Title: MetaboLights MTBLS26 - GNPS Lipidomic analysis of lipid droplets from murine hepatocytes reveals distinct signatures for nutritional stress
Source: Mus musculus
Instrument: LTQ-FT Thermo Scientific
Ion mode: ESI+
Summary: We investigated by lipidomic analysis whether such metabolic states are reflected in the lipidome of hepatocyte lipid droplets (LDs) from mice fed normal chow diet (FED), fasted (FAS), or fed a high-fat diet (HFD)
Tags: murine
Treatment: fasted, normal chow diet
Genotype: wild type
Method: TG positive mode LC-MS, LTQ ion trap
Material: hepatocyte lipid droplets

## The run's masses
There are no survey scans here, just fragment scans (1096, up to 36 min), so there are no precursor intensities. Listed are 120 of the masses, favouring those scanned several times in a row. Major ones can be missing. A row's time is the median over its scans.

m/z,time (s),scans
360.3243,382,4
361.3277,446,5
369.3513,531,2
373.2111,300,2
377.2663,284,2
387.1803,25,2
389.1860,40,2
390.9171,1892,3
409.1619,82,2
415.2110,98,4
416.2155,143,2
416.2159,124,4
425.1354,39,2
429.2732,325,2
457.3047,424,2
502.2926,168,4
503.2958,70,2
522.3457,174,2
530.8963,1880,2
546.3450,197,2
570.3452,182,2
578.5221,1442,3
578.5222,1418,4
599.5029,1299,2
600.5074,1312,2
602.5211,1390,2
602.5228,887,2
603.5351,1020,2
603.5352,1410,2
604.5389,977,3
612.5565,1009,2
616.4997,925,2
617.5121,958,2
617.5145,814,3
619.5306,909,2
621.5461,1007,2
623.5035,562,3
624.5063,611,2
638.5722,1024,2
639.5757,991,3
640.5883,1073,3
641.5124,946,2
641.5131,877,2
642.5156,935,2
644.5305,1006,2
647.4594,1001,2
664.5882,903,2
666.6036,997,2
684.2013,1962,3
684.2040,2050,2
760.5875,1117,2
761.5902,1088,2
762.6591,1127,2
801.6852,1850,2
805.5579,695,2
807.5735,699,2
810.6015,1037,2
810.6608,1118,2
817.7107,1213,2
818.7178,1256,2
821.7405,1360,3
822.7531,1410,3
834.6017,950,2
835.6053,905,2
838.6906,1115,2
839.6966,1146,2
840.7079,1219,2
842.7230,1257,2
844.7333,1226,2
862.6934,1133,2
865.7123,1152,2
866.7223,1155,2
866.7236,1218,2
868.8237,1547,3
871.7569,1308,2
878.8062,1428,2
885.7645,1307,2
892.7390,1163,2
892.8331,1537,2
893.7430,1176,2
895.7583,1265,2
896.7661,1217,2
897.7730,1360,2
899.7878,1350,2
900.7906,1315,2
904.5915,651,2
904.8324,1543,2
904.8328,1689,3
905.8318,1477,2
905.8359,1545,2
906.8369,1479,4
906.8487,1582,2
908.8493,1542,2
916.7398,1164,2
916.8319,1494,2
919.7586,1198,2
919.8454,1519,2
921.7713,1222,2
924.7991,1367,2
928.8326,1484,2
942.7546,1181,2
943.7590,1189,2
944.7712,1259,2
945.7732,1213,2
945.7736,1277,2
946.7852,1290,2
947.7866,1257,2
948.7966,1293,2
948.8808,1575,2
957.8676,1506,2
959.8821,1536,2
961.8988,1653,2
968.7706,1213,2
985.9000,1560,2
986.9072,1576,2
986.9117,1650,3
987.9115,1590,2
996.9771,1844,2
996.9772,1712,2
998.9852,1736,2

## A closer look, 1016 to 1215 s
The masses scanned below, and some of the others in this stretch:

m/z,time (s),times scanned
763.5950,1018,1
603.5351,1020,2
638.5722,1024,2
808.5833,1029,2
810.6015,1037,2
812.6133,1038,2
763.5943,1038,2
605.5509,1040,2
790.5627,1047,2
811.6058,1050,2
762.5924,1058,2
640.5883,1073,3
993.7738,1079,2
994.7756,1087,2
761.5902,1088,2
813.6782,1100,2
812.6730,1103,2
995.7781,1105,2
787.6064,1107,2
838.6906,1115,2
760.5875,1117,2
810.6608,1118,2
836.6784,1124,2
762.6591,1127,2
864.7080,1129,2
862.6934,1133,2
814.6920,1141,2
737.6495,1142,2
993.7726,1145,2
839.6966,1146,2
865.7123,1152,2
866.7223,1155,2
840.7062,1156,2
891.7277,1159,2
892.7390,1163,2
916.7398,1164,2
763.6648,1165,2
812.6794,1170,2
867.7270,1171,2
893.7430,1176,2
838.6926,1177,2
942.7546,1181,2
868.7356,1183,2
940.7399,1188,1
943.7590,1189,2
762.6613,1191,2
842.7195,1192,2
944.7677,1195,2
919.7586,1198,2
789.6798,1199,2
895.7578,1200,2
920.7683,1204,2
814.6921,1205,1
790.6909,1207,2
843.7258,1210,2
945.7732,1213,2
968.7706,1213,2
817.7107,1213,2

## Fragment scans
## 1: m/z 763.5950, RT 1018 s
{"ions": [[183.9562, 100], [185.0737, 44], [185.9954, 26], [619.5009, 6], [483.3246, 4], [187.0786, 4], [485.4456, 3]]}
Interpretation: A weak lead: PC 33:1, C41H80NO8P, [M+NH4]+. Estimated probability 0.55.
Peak assignments:
185.9954 C6H5NO4P+

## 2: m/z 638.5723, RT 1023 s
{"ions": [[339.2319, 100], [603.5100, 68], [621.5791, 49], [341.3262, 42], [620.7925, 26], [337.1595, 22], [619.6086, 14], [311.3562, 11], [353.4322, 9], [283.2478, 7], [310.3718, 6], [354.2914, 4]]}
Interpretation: Ion formula probably C39H76NO5+. This scan alone may not settle the call.

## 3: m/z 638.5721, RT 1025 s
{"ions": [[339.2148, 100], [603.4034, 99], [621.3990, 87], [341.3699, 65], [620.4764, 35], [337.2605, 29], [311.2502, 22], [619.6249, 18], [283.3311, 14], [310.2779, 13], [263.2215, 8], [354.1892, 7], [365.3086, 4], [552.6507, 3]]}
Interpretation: Ion formula probably C39H76NO5+. This scan alone may not settle the call. Much of the strong signal is not assigned to this ion.

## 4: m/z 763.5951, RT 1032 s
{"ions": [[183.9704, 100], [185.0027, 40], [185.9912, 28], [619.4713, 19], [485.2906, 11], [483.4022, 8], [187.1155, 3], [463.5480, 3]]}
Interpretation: Ion formula probably C41H84N2O8P+. Much of the strong signal is not assigned to this ion.

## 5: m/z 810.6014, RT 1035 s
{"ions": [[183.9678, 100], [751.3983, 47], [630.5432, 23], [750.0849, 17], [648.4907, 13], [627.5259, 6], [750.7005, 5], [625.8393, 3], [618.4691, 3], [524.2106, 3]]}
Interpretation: Ion formula probably C46H85NO8P+. This scan alone may not settle the call. Much of the strong signal is not assigned to this ion.

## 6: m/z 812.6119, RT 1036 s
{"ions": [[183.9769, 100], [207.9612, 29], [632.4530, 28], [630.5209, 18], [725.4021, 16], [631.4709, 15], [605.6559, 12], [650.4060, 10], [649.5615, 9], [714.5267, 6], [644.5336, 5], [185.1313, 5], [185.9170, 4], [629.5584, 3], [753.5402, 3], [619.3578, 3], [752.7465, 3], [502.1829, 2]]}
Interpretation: A weak lead: PC 38:3, C46H86NO8P, [M+H]+. This scan alone may not settle the call. Estimated probability 0.68.
Peak assignments:
185.1313 C14H17+
605.6559 C42H85O+
631.4709 C35H68O7P+
644.5336 C37H75NO5P+
714.5267 C43H73NO5P+

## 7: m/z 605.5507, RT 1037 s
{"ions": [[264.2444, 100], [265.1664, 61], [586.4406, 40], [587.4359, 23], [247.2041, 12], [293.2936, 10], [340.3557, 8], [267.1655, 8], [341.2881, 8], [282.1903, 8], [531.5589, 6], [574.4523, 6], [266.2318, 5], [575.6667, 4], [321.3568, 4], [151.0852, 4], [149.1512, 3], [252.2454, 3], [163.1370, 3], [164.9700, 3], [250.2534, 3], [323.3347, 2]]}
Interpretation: Ion formula probably C39H73O4+.

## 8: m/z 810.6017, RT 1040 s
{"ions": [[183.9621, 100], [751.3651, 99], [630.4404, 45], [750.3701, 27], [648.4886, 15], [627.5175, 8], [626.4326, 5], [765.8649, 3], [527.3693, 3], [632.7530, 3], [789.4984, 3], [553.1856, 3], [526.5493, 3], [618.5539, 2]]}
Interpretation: Ion formula probably C46H85NO8P+. Much of the strong signal is not assigned to this ion.

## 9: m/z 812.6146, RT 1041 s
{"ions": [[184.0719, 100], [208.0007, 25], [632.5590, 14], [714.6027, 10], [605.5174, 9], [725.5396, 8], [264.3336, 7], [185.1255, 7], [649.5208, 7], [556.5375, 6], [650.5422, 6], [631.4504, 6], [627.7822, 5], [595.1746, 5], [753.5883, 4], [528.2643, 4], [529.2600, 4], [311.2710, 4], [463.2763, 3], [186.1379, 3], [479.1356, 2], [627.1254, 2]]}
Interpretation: Likely the lipid PC 38:3 (C46H86NO8P, [M+H]+). Estimated probability 0.74.
Peak assignments:
184.0719 C5H15NO4P+
208.0007 C5H7NO6P+
605.5174 C38H69O5+
714.6027 C45H80NO5+

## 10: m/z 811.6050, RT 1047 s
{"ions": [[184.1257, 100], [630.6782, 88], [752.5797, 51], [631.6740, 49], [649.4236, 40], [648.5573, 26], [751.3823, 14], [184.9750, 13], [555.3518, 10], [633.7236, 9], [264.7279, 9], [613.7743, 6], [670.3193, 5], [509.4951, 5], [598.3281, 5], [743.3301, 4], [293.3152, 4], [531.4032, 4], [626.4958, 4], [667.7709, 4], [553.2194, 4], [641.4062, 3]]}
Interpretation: Ion formula probably C46H85NO8P+. The selected precursor is its M+1 isotope peak.

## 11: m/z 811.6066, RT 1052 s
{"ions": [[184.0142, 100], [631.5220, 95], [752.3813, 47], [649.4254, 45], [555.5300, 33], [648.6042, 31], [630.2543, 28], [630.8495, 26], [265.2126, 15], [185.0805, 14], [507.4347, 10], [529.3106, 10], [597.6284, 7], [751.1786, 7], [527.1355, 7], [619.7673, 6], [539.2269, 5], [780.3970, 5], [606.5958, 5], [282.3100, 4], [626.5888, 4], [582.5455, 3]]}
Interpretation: A weak lead: PC 38:4, C46H84NO8P, [M+H]+. The selected precursor is its M+1 isotope peak. Estimated probability 0.61.

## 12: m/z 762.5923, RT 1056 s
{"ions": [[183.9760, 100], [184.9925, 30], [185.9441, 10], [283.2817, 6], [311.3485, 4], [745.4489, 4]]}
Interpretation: Ion formula probably C42H83NO8P+. The selected precursor is its M+2 isotope peak. Estimated probability 0.62.

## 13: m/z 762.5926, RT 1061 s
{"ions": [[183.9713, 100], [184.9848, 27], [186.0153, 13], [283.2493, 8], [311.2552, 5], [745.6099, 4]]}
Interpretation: Ion formula probably C42H83NO8P+. The selected precursor is its M+2 isotope peak.

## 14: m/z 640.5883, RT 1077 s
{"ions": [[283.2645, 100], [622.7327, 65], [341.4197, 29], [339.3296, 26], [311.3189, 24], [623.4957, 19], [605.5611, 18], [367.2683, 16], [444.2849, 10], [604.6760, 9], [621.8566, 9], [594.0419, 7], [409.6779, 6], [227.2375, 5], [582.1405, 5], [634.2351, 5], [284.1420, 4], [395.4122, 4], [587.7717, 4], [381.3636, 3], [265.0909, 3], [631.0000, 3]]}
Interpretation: Ion formula probably C39H78NO5+. This scan alone may not settle the call. Much of the strong signal is not assigned to this ion.

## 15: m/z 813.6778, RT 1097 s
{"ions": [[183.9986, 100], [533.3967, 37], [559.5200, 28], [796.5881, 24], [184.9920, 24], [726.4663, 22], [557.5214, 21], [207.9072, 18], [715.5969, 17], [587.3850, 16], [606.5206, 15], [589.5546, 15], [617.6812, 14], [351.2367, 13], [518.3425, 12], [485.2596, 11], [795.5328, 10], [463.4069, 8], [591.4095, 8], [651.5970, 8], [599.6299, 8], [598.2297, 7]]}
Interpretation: Ion formula probably C51H90NO6+. The selected precursor is its M+1 isotope peak. Estimated probability 0.59.

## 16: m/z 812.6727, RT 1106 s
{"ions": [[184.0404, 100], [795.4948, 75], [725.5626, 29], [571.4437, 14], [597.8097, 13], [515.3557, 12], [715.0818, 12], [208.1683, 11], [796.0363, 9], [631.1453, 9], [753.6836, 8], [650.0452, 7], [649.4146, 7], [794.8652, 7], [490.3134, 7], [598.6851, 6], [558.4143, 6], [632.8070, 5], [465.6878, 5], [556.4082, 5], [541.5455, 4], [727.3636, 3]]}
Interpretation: Ion formula probably C51H90NO6+. This scan alone may not settle the call.

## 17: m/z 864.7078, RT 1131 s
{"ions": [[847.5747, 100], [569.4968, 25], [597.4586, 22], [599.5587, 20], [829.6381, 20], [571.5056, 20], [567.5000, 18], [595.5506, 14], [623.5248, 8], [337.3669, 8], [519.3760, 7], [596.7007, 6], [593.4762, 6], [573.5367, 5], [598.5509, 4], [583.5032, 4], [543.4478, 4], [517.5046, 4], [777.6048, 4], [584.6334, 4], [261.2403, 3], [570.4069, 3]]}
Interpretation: Ion formula probably C55H94NO6+. Much of the strong signal is not assigned to this ion.

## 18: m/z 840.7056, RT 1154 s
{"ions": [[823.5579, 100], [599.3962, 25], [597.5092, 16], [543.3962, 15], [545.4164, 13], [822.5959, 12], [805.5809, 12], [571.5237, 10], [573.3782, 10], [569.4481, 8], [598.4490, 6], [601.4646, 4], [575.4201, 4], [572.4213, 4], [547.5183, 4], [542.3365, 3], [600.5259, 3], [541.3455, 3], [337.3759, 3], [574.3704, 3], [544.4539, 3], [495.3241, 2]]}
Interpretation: Ion formula probably C53H94NO6+. Much of the strong signal is not assigned to this ion.

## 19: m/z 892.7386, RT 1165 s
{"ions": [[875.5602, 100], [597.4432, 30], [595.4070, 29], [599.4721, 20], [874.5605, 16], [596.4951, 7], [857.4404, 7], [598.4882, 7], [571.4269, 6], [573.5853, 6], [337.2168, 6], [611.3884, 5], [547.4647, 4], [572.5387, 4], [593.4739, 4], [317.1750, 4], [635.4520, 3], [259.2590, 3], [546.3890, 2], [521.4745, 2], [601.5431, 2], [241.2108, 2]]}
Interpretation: Ion formula probably C57H98NO6+. Much of the strong signal is not assigned to this ion.

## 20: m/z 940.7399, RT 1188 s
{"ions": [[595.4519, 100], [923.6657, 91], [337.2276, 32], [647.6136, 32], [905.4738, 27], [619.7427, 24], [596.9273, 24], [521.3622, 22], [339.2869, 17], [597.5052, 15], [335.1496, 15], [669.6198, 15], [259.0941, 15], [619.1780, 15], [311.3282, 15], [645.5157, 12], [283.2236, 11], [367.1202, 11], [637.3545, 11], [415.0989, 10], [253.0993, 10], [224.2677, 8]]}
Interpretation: Ion formula probably C61H98NO6+. Estimated probability 0.57.
Peak assignments:
253.0993 C20H13+
259.0941 C15H15O4+
311.3282 C21H43O+
335.1496 C18H23O6+
339.2869 C21H39O3+
521.3622 C34H49O4+
595.4519 C42H59O2+
647.6136 C46H79O+
669.6198 C45H81O3+

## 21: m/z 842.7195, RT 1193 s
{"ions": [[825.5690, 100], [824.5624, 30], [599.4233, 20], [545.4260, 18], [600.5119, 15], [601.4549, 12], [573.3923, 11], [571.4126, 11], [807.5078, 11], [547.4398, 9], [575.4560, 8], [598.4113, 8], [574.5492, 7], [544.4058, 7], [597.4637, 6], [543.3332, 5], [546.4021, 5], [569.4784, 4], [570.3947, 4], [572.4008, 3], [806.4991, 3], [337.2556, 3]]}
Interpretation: Ion formula probably C53H96NO6+. This scan alone may not settle the call. Much of the strong signal is not assigned to this ion.

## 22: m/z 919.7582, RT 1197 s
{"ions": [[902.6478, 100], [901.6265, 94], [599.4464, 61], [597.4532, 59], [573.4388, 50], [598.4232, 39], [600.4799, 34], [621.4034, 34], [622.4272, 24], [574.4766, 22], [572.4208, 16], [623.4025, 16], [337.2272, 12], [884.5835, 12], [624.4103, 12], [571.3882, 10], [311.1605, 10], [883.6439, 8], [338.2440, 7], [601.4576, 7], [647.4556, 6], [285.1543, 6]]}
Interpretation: Ion formula probably C59H100NO6+. The selected precursor is its M+1 isotope peak.

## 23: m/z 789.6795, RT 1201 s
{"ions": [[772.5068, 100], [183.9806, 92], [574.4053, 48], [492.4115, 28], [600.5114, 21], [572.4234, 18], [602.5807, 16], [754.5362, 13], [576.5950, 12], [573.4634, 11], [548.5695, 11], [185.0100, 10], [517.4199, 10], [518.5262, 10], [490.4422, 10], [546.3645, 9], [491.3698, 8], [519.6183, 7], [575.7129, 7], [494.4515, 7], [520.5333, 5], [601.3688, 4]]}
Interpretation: Ion formula probably C49H90NO6+. The selected precursor is its M+1 isotope peak.

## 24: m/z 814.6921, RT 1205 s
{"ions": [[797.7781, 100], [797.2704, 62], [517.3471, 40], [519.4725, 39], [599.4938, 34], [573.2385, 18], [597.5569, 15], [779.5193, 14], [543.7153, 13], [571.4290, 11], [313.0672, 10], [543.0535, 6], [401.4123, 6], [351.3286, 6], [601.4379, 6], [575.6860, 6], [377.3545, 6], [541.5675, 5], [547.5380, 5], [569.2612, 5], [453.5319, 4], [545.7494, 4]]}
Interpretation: Ion formula probably C51H92NO6+. Much of the strong signal is not assigned to this ion.

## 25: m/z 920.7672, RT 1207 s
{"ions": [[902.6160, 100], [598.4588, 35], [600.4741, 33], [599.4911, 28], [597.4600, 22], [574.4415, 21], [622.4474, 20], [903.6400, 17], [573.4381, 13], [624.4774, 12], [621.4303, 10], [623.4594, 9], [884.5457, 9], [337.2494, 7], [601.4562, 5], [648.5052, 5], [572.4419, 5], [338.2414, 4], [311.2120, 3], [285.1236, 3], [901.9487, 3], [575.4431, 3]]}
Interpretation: Ion formula probably C59H102NO6+. Estimated probability 0.74.
Peak assignments:
337.2494 C24H33O+
574.4415 C35H60NO5+
622.4474 C39H60NO5+

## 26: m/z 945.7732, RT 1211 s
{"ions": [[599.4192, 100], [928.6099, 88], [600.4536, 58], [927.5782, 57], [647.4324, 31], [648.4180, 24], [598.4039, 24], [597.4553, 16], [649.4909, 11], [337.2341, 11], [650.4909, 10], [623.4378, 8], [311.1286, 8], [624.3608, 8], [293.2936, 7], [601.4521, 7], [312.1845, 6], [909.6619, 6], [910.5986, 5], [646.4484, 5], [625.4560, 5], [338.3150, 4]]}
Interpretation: Ion formula probably C61H102NO6+. The selected precursor is its M+1 isotope peak. Estimated probability 0.56.

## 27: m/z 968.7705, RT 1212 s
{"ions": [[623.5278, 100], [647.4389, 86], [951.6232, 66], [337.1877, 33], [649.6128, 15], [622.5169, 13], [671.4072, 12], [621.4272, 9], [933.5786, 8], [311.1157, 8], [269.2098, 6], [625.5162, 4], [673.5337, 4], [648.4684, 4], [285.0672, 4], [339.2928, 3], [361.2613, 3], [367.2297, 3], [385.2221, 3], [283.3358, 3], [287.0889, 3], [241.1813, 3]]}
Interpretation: Ion formula probably C63H102NO6+. This scan alone may not settle the call. Much of the strong signal is not assigned to this ion.

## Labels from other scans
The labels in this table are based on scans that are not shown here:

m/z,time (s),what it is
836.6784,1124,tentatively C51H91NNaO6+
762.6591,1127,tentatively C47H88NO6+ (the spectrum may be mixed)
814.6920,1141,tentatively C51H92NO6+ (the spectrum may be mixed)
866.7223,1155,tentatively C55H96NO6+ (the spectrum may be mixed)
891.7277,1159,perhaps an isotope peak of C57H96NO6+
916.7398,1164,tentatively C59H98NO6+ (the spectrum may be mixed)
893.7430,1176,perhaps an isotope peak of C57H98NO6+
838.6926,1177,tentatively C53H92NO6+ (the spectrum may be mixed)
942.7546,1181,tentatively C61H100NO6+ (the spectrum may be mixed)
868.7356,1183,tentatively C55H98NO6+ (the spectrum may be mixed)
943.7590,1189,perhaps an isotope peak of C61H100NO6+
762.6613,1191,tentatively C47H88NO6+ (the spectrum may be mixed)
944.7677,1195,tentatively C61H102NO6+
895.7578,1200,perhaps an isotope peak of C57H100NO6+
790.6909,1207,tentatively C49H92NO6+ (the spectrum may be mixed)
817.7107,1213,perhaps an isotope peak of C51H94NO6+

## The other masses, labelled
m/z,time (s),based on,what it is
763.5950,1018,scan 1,"tentatively PC 33:1, C41H80NO8P [M+NH4]+"
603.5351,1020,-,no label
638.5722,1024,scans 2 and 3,tentatively C39H76NO5+
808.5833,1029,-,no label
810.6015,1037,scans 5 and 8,tentatively C46H85NO8P+ (the spectrum may be mixed)
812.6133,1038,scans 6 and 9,"likely PC 38:3, C46H86NO8P [M+H]+"
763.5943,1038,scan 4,tentatively C41H84N2O8P+ (the spectrum may be mixed)
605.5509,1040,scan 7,tentatively C39H73O4+
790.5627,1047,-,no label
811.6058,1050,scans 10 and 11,perhaps an isotope peak of C46H85NO8P+
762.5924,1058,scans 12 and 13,perhaps an isotope peak of C42H83NO8P+
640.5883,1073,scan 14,tentatively C39H78NO5+ (the spectrum may be mixed)
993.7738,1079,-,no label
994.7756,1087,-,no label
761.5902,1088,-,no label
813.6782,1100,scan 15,perhaps an isotope peak of C51H90NO6+
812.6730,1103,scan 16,tentatively C51H90NO6+
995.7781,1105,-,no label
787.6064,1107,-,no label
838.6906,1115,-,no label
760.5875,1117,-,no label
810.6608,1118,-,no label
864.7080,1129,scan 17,tentatively C55H94NO6+ (the spectrum may be mixed)
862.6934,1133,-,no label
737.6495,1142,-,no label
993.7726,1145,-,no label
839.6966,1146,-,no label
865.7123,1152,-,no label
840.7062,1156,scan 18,tentatively C53H94NO6+ (the spectrum may be mixed)
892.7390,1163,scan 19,tentatively C57H98NO6+ (the spectrum may be mixed)
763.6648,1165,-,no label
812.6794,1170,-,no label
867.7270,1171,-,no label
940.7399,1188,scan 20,tentatively C61H98NO6+
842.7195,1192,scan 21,tentatively C53H96NO6+ (the spectrum may be mixed)
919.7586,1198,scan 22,perhaps an isotope peak of C59H100NO6+
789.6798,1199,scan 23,perhaps an isotope peak of C49H90NO6+
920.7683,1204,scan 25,tentatively C59H102NO6+
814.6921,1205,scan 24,tentatively C51H92NO6+ (the spectrum may be mixed)
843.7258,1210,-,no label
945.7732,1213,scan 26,perhaps an isotope peak of C61H102NO6+
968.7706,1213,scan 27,tentatively C63H102NO6+ (the spectrum may be mixed)